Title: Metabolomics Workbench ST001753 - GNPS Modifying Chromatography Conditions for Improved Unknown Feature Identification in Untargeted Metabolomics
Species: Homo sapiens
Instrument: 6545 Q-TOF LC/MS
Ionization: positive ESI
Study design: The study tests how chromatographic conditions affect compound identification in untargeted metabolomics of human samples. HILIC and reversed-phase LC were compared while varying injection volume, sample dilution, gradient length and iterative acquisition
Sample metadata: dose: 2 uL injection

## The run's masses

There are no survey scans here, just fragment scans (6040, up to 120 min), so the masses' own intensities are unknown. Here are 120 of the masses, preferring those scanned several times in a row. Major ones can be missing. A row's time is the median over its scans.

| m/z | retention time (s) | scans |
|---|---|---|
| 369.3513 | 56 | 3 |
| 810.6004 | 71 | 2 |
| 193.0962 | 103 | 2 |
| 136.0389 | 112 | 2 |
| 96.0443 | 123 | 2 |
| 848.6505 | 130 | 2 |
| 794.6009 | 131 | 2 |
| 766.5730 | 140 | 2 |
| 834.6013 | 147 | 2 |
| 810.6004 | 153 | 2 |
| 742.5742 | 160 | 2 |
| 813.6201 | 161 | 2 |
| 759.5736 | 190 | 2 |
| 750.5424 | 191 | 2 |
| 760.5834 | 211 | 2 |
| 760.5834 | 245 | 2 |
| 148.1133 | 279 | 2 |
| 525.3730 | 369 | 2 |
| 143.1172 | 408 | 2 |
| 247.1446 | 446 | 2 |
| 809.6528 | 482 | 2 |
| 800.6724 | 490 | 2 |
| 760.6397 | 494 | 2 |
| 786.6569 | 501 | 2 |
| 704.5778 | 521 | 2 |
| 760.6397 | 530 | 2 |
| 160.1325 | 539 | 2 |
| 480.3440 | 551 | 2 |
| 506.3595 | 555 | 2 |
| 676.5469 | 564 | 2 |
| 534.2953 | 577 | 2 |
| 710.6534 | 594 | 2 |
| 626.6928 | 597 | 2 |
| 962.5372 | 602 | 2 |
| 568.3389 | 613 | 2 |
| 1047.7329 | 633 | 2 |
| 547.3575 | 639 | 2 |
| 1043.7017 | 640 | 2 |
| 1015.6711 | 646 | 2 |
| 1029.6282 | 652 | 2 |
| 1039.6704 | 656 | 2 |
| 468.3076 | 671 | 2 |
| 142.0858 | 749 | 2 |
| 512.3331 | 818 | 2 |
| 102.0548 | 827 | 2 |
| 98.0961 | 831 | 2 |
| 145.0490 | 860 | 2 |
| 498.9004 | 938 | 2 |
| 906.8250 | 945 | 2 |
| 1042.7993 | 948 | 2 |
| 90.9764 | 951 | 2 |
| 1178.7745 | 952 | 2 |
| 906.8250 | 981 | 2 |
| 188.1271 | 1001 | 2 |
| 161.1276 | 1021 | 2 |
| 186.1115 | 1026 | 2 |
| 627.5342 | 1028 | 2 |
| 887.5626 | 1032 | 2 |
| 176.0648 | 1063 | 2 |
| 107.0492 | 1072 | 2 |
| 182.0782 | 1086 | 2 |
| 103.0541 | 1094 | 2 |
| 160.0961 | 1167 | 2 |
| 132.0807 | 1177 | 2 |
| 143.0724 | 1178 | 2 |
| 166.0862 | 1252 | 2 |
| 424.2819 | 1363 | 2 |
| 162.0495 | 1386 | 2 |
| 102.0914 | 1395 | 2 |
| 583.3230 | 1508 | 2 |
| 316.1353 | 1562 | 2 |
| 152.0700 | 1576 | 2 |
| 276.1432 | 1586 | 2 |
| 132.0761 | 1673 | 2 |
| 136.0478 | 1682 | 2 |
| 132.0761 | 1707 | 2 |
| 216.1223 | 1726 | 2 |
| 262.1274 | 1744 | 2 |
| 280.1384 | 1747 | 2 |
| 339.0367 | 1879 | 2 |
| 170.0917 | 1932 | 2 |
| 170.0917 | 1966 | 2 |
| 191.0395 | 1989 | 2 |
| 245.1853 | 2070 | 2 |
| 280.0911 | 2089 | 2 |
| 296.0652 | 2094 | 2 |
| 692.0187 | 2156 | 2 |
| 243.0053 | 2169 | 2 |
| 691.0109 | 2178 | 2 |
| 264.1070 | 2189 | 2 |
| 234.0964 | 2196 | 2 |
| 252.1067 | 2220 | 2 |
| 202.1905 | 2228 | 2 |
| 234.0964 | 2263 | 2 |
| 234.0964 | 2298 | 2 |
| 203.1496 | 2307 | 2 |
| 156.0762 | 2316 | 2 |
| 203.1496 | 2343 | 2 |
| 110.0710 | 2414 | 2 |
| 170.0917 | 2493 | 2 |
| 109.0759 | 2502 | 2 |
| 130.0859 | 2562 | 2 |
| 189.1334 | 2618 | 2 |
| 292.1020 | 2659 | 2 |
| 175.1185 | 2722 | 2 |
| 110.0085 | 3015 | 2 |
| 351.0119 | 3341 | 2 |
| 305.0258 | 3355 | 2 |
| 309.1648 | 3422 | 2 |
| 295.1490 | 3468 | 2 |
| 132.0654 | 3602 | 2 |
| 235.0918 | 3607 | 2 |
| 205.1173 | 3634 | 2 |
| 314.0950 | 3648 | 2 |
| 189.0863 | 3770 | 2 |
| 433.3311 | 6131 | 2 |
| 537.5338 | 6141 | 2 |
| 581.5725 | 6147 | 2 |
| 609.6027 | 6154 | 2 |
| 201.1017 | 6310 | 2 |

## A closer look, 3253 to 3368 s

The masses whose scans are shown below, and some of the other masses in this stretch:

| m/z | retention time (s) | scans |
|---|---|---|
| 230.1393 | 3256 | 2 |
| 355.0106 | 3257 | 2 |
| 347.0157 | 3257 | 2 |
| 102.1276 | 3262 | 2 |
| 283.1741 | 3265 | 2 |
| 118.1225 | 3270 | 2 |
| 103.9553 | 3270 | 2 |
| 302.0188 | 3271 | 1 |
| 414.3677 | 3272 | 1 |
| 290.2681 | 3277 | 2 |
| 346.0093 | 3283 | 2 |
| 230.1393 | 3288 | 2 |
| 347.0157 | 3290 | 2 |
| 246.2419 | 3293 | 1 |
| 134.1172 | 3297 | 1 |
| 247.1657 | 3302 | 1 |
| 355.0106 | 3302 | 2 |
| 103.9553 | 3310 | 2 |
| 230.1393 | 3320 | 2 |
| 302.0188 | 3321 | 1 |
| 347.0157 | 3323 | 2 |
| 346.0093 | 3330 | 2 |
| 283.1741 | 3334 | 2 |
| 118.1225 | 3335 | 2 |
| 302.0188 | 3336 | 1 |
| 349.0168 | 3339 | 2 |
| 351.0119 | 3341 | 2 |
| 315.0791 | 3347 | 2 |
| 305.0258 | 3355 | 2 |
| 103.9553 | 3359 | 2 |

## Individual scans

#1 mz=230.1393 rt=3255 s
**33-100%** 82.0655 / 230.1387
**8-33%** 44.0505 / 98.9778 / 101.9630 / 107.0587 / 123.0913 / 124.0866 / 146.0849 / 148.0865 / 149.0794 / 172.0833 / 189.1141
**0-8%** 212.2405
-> The ion is C12H16N5+. Confidence 0.96. Likely class: Diazines. This scan alone may not settle the call.
Peak formulas, by exact mass:
  230.1387 C12H16N5+ (precursor)
  189.1141 C10H13N4+ (loss of C2H3N)
  148.0865 C8H10N3+ (loss of C4H6N2)
  124.0866 C6H10N3+ (loss of C6H6N2)
  123.0913 C7H11N2+ (loss of C5H5N3)
  82.0655 C5H8N+ (loss of C7H8N4)
  44.0505 C2H6N+ (loss of C10H10N4)

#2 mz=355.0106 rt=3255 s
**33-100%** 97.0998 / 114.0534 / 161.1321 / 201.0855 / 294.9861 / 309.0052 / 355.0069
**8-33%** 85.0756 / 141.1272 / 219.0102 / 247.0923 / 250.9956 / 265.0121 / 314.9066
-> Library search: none. Formula: undetermined. Mass differences fit CH2O2 to 309.0052. Fragments with one fitting formula: 85.0756 C4H9N2+.

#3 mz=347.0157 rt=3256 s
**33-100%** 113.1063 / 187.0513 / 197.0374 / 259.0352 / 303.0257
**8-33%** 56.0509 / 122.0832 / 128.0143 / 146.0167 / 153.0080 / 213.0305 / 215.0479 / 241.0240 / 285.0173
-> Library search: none. Formula: undetermined. Mass differences fit CO2 to 303.0257. Fragments with one fitting formula: 113.1063 C6H13N2+.

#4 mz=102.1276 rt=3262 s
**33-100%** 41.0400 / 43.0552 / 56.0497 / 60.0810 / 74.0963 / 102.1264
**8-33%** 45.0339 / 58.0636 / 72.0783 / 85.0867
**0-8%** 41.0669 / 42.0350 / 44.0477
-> The ion is C6H16N+. This scan alone may not settle the call.

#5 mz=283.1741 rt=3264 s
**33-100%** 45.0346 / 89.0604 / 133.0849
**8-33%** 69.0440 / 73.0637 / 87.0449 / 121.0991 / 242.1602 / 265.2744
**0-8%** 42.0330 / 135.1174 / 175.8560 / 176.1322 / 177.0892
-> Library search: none. Formula: undetermined. Fragments with one fitting formula: 135.1174 C10H15+, 89.0604 C4H9O2+, 87.0449 C4H7O2+, 69.0440 C3H5N2+, 42.0330 C2H4N+.

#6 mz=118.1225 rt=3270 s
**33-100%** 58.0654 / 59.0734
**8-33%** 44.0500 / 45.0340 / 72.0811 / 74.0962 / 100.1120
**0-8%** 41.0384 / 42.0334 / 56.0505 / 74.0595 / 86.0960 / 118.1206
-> [M+H]+ of C6H15NO, probably N,N-Diethylethanolamine, CCN(CC)CCO. Confidence 0.80. Likely class: Organonitrogen compounds.
Possible structures for C6H15NO [M+H]+ (probability):
  0.80 N,N-Diethylethanolamine, CCN(CC)CCO
  0.20 other
Peak formulas, by exact mass:
  100.1120 C6H14N+ (loss of H2O)
  86.0960 C5H12N+ (loss of CH4O)
  74.0962 C4H12N+ (loss of C2H4O)
  72.0811 C4H10N+ (loss of C2H6O)
  58.0654 C3H8N+ (loss of C3H8O)
  45.0340 C2H5O+ (loss of C4H11N)
  44.0500 C2H6N+ (loss of C4H10O)

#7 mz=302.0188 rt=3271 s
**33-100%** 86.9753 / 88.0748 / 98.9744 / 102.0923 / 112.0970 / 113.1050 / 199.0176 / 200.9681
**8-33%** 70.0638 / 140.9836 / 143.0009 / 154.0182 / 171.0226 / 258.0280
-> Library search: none. Formula: undetermined. Mass differences fit CO2 to 258.0280. Fragments with one fitting formula: 88.0748 C4H10NO+.

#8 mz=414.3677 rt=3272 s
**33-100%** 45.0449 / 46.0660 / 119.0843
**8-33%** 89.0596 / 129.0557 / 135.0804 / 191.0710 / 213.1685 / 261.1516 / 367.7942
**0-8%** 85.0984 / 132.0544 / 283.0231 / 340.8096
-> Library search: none. Candidate ion formulas, none certain: C23H48N3O3+ 0.46. Fragments with one fitting formula: 89.0596 C4H9O2+, 46.0660 C2H8N+.

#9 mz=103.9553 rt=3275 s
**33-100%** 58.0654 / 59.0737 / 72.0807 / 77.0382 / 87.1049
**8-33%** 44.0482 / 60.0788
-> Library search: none. Formula: undetermined.

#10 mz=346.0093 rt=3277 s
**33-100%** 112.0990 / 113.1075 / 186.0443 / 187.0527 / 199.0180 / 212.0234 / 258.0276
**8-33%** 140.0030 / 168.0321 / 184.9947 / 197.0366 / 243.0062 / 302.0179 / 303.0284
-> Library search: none. Formula: undetermined. Fragments with one fitting formula: 113.1075 C6H13N2+.

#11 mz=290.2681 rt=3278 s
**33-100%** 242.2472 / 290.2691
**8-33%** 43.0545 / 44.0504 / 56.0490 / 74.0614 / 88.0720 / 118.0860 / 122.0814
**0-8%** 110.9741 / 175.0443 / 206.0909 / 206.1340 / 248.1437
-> Tentatively N,N-bis(2-hydroxyethyl)dodecan-1-amine oxide, CCCCCCCCCCCC[N+]([O-])(CCO)CCO or a related isomer (C16H35NO3, [M+H]+). Confidence 0.50. Likely class: Organonitrogen compounds.
Possible structures for C16H35NO3 [M+H]+ (probability):
  0.29 N,N-bis(2-hydroxyethyl)dodecan-1-amine oxide, CCCCCCCCCCCC[N+]([O-])(CCO)CCO
  0.71 other
Peak formulas, by exact mass:
  290.2691 C16H36NO3+ (precursor)
  242.2472 C15H32NO+ (loss of CH4O2)
  122.0814 C4H12NO3+ (loss of C12H24)
  118.0860 C5H12NO2+ (loss of C11H24O)
  56.0490 C3H6N+
  44.0504 C2H6N+
  43.0545 C3H7+

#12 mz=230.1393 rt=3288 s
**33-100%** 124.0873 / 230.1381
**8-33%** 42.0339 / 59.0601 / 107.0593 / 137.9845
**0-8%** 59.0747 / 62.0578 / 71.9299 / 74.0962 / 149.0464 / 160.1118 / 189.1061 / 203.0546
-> The ion is C12H16N5+. Confidence 0.91. Likely class: Diazines. This scan alone may not settle the call.
Peak formulas, by exact mass:
  230.1381 C12H16N5+ (precursor)
  124.0873 C6H10N3+ (loss of C6H6N2)
  107.0593 C6H7N2+ (loss of C6H9N3)
  74.0962 C4H12N+ (loss of C8H4N4)
  59.0601 C2H7N2+ (loss of C10H9N3)
  42.0339 C2H4N+ (loss of C10H12N4)

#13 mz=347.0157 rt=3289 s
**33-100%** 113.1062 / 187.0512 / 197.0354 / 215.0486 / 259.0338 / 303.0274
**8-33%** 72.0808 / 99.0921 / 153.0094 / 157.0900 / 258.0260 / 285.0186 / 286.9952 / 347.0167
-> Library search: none. Formula: undetermined. Mass differences fit CO2 to 303.0274, C2H4O2 to 286.9952. Fragments with one fitting formula: 113.1062 C6H13N2+, 99.0921 C5H11N2+, 72.0808 C4H10N+.

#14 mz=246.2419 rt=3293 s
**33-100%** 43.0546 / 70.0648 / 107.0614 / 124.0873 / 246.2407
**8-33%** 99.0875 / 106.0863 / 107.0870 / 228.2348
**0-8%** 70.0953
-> Ion formula probably C14H32NO2+. This scan alone may not settle the call.

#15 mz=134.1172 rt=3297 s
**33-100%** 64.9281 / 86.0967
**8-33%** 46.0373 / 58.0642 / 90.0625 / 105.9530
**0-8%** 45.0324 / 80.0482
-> Ion formula probably C6H16NO2+. This spectrum alone may not be enough to confirm it. Much of the strong signal is not assigned to this ion.

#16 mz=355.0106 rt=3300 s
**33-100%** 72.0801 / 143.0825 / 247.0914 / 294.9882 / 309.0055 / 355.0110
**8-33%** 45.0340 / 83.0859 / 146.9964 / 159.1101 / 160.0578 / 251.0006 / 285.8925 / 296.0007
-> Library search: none. Formula: undetermined. Mass differences fit CH2O2 to 309.0055, C2H4O2 to 294.9882. Fragments with one fitting formula: 83.0859 C6H11+, 72.0801 C4H10N+, 45.0340 C2H5O+.

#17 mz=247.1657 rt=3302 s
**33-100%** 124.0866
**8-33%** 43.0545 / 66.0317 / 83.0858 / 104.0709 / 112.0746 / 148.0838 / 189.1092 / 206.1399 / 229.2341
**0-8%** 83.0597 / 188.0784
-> Ion formula probably C12H19N6+. Another ion of the same compound would help confirm this. Confidence 0.78.
Peak formulas, by exact mass:
  206.1399 C10H16N5+ (loss of C2H3N)
  124.0866 C6H10N3+ (loss of C6H9N3)
  83.0858 C6H11+ (loss of C6H8N6)
  43.0545 C3H7+

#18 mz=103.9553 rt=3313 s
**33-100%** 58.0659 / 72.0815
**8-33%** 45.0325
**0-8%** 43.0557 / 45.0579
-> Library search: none. Formula: undetermined.

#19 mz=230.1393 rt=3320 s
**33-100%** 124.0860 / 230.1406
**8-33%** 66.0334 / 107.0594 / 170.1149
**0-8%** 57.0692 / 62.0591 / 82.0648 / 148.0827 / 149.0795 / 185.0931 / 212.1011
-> Ion formula probably C12H16N5+. Confidence 0.77.
Peak formulas, by exact mass:
  230.1406 C12H16N5+ (precursor)
  124.0860 C6H10N3+ (loss of C6H6N2)
  107.0594 C6H7N2+ (loss of C6H9N3)
  82.0648 C5H8N+ (loss of C7H8N4)
  66.0334 C4H4N+ (loss of C8H12N4)
  57.0692 C4H9+ (loss of C8H7N5)

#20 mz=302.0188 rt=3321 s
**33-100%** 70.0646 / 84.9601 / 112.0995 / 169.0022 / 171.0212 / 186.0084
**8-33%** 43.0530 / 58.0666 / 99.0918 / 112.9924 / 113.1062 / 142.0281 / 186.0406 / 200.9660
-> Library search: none. Formula: undetermined. Fragments with one fitting formula: 99.0918 C5H11N2+, 70.0646 C4H8N+.

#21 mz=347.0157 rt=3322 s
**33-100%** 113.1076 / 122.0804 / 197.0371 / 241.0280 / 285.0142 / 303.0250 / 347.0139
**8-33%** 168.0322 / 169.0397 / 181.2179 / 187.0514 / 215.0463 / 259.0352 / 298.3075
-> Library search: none. Formula: undetermined. Mass differences fit CO2 to 303.0250. Fragments with one fitting formula: 122.0804 C4H12NO3+, 113.1076 C6H13N2+.

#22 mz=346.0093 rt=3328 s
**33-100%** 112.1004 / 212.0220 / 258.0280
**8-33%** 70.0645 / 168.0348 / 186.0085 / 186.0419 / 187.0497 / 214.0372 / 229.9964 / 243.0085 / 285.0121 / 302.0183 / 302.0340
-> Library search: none. Formula: undetermined. Mass differences fit CO2 to 302.0183. Fragments with one fitting formula: 70.0645 C4H8N+.

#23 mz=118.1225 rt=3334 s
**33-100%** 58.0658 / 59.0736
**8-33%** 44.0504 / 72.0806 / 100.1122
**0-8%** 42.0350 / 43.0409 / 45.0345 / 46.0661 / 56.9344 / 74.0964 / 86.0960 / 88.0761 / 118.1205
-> [M+H]+ of C6H15NO, probably N,N-Diethylethanolamine, CCN(CC)CCO. Confidence 0.80. Likely class: Organonitrogen compounds.
Possible structures for C6H15NO [M+H]+ (probability):
  0.80 N,N-Diethylethanolamine, CCN(CC)CCO
  0.20 other
Peak formulas, by exact mass:
  100.1122 C6H14N+ (loss of H2O)
  86.0960 C5H12N+ (loss of CH4O)
  74.0964 C4H12N+ (loss of C2H4O)
  72.0806 C4H10N+ (loss of C2H6O)
  58.0658 C3H8N+ (loss of C3H8O)
  46.0661 C2H8N+ (loss of C4H8O)
  44.0504 C2H6N+ (loss of C4H10O)

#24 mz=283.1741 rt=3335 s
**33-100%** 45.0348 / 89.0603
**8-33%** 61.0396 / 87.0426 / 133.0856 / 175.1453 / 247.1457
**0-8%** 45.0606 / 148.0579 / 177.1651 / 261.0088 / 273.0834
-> Ion formula probably C12H27O7+. This scan alone may not settle the call.

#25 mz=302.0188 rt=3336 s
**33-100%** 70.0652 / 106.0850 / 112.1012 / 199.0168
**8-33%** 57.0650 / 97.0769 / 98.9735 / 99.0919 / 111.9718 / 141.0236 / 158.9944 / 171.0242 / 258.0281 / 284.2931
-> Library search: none. Formula: undetermined. Mass differences fit CO2 to 258.0281. Fragments with one fitting formula: 99.0919 C5H11N2+, 97.0769 C5H9N2+, 70.0652 C4H8N+.

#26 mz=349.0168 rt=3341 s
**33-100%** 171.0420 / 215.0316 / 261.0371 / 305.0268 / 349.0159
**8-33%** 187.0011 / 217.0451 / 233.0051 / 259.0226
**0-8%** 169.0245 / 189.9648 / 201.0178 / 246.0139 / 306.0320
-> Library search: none. Candidate ion formulas, none certain: C9H10N4O9P+ 0.08. Mass differences fit CO2 to 305.0268.

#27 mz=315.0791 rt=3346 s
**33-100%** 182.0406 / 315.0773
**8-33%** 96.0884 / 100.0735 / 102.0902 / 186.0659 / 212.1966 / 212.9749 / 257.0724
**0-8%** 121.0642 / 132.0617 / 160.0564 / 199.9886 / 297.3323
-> Ion formula probably C10H16N2NaO8+.

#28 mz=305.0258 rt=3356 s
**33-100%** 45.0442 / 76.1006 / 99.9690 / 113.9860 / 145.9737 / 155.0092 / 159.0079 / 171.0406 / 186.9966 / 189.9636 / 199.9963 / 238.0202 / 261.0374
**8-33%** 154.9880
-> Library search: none. Formula: undetermined. Mass differences fit CO2 to 261.0374.

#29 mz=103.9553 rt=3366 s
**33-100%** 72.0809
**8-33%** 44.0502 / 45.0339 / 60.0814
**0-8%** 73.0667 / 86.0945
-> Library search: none. Formula: undetermined.

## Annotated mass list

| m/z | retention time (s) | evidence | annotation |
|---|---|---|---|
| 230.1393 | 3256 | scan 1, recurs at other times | probably C12H16N5+ (perhaps background, or a peak's tail) |
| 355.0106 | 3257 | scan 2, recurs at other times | no label (perhaps background, or a peak's tail) |
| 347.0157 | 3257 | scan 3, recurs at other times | no label (perhaps background, or a peak's tail) |
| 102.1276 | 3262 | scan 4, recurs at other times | probably C6H16N+ (perhaps background, or a peak's tail) |
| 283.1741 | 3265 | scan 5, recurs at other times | no label (perhaps background, or a peak's tail) |
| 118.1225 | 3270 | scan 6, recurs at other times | likely N,N-Diethylethanolamine, C6H15NO [M+H]+, usually a lab contaminant (perhaps background, or a peak's tail) |
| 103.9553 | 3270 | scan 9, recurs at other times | no label (perhaps background, or a peak's tail) |
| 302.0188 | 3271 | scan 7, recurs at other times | no label (perhaps background, or a peak's tail) |
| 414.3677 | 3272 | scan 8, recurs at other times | no label (perhaps background, or a peak's tail) |
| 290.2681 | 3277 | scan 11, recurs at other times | tentatively N,N-bis(2-hydroxyethyl)dodecan-1-amine oxide or an isomer, C16H35NO3 [M+H]+, usually a lab contaminant (perhaps background, or a peak's tail) |
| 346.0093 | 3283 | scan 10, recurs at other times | no label (perhaps background, or a peak's tail) |
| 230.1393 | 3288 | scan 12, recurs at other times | probably C12H16N5+ (perhaps background, or a peak's tail) |
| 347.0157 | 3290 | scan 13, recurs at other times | no label (perhaps background, or a peak's tail) |
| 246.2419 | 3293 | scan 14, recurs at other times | tentatively C14H32NO2+ (perhaps background, or a peak's tail) |
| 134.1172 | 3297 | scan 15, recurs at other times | tentatively C6H16NO2+ (the spectrum may be mixed) (perhaps background, or a peak's tail) |
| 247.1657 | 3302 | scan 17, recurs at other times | tentatively C12H19N6+ (perhaps background, or a peak's tail) |
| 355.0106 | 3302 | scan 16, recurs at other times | no label (perhaps background, or a peak's tail) |
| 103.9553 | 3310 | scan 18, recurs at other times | no label (perhaps background, or a peak's tail) |
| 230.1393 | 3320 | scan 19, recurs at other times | tentatively C12H16N5+ (perhaps background, or a peak's tail) |
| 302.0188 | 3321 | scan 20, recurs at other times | no label (perhaps background, or a peak's tail) |
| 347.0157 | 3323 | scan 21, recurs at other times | no label (perhaps background, or a peak's tail) |
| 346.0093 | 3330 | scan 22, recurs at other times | no label (perhaps background, or a peak's tail) |
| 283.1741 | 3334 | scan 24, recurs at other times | tentatively C12H27O7+ (perhaps background, or a peak's tail) |
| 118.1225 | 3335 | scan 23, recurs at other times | likely N,N-Diethylethanolamine, C6H15NO [M+H]+, usually a lab contaminant (perhaps background, or a peak's tail) |
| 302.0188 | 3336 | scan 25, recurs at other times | no label (perhaps background, or a peak's tail) |
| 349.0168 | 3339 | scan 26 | no label |
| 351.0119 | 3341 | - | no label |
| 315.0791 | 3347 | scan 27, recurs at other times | tentatively C10H16N2NaO8+ (perhaps background, or a peak's tail) |
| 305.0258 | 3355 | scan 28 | no label |
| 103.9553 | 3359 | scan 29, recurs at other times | no label (perhaps background, or a peak's tail) |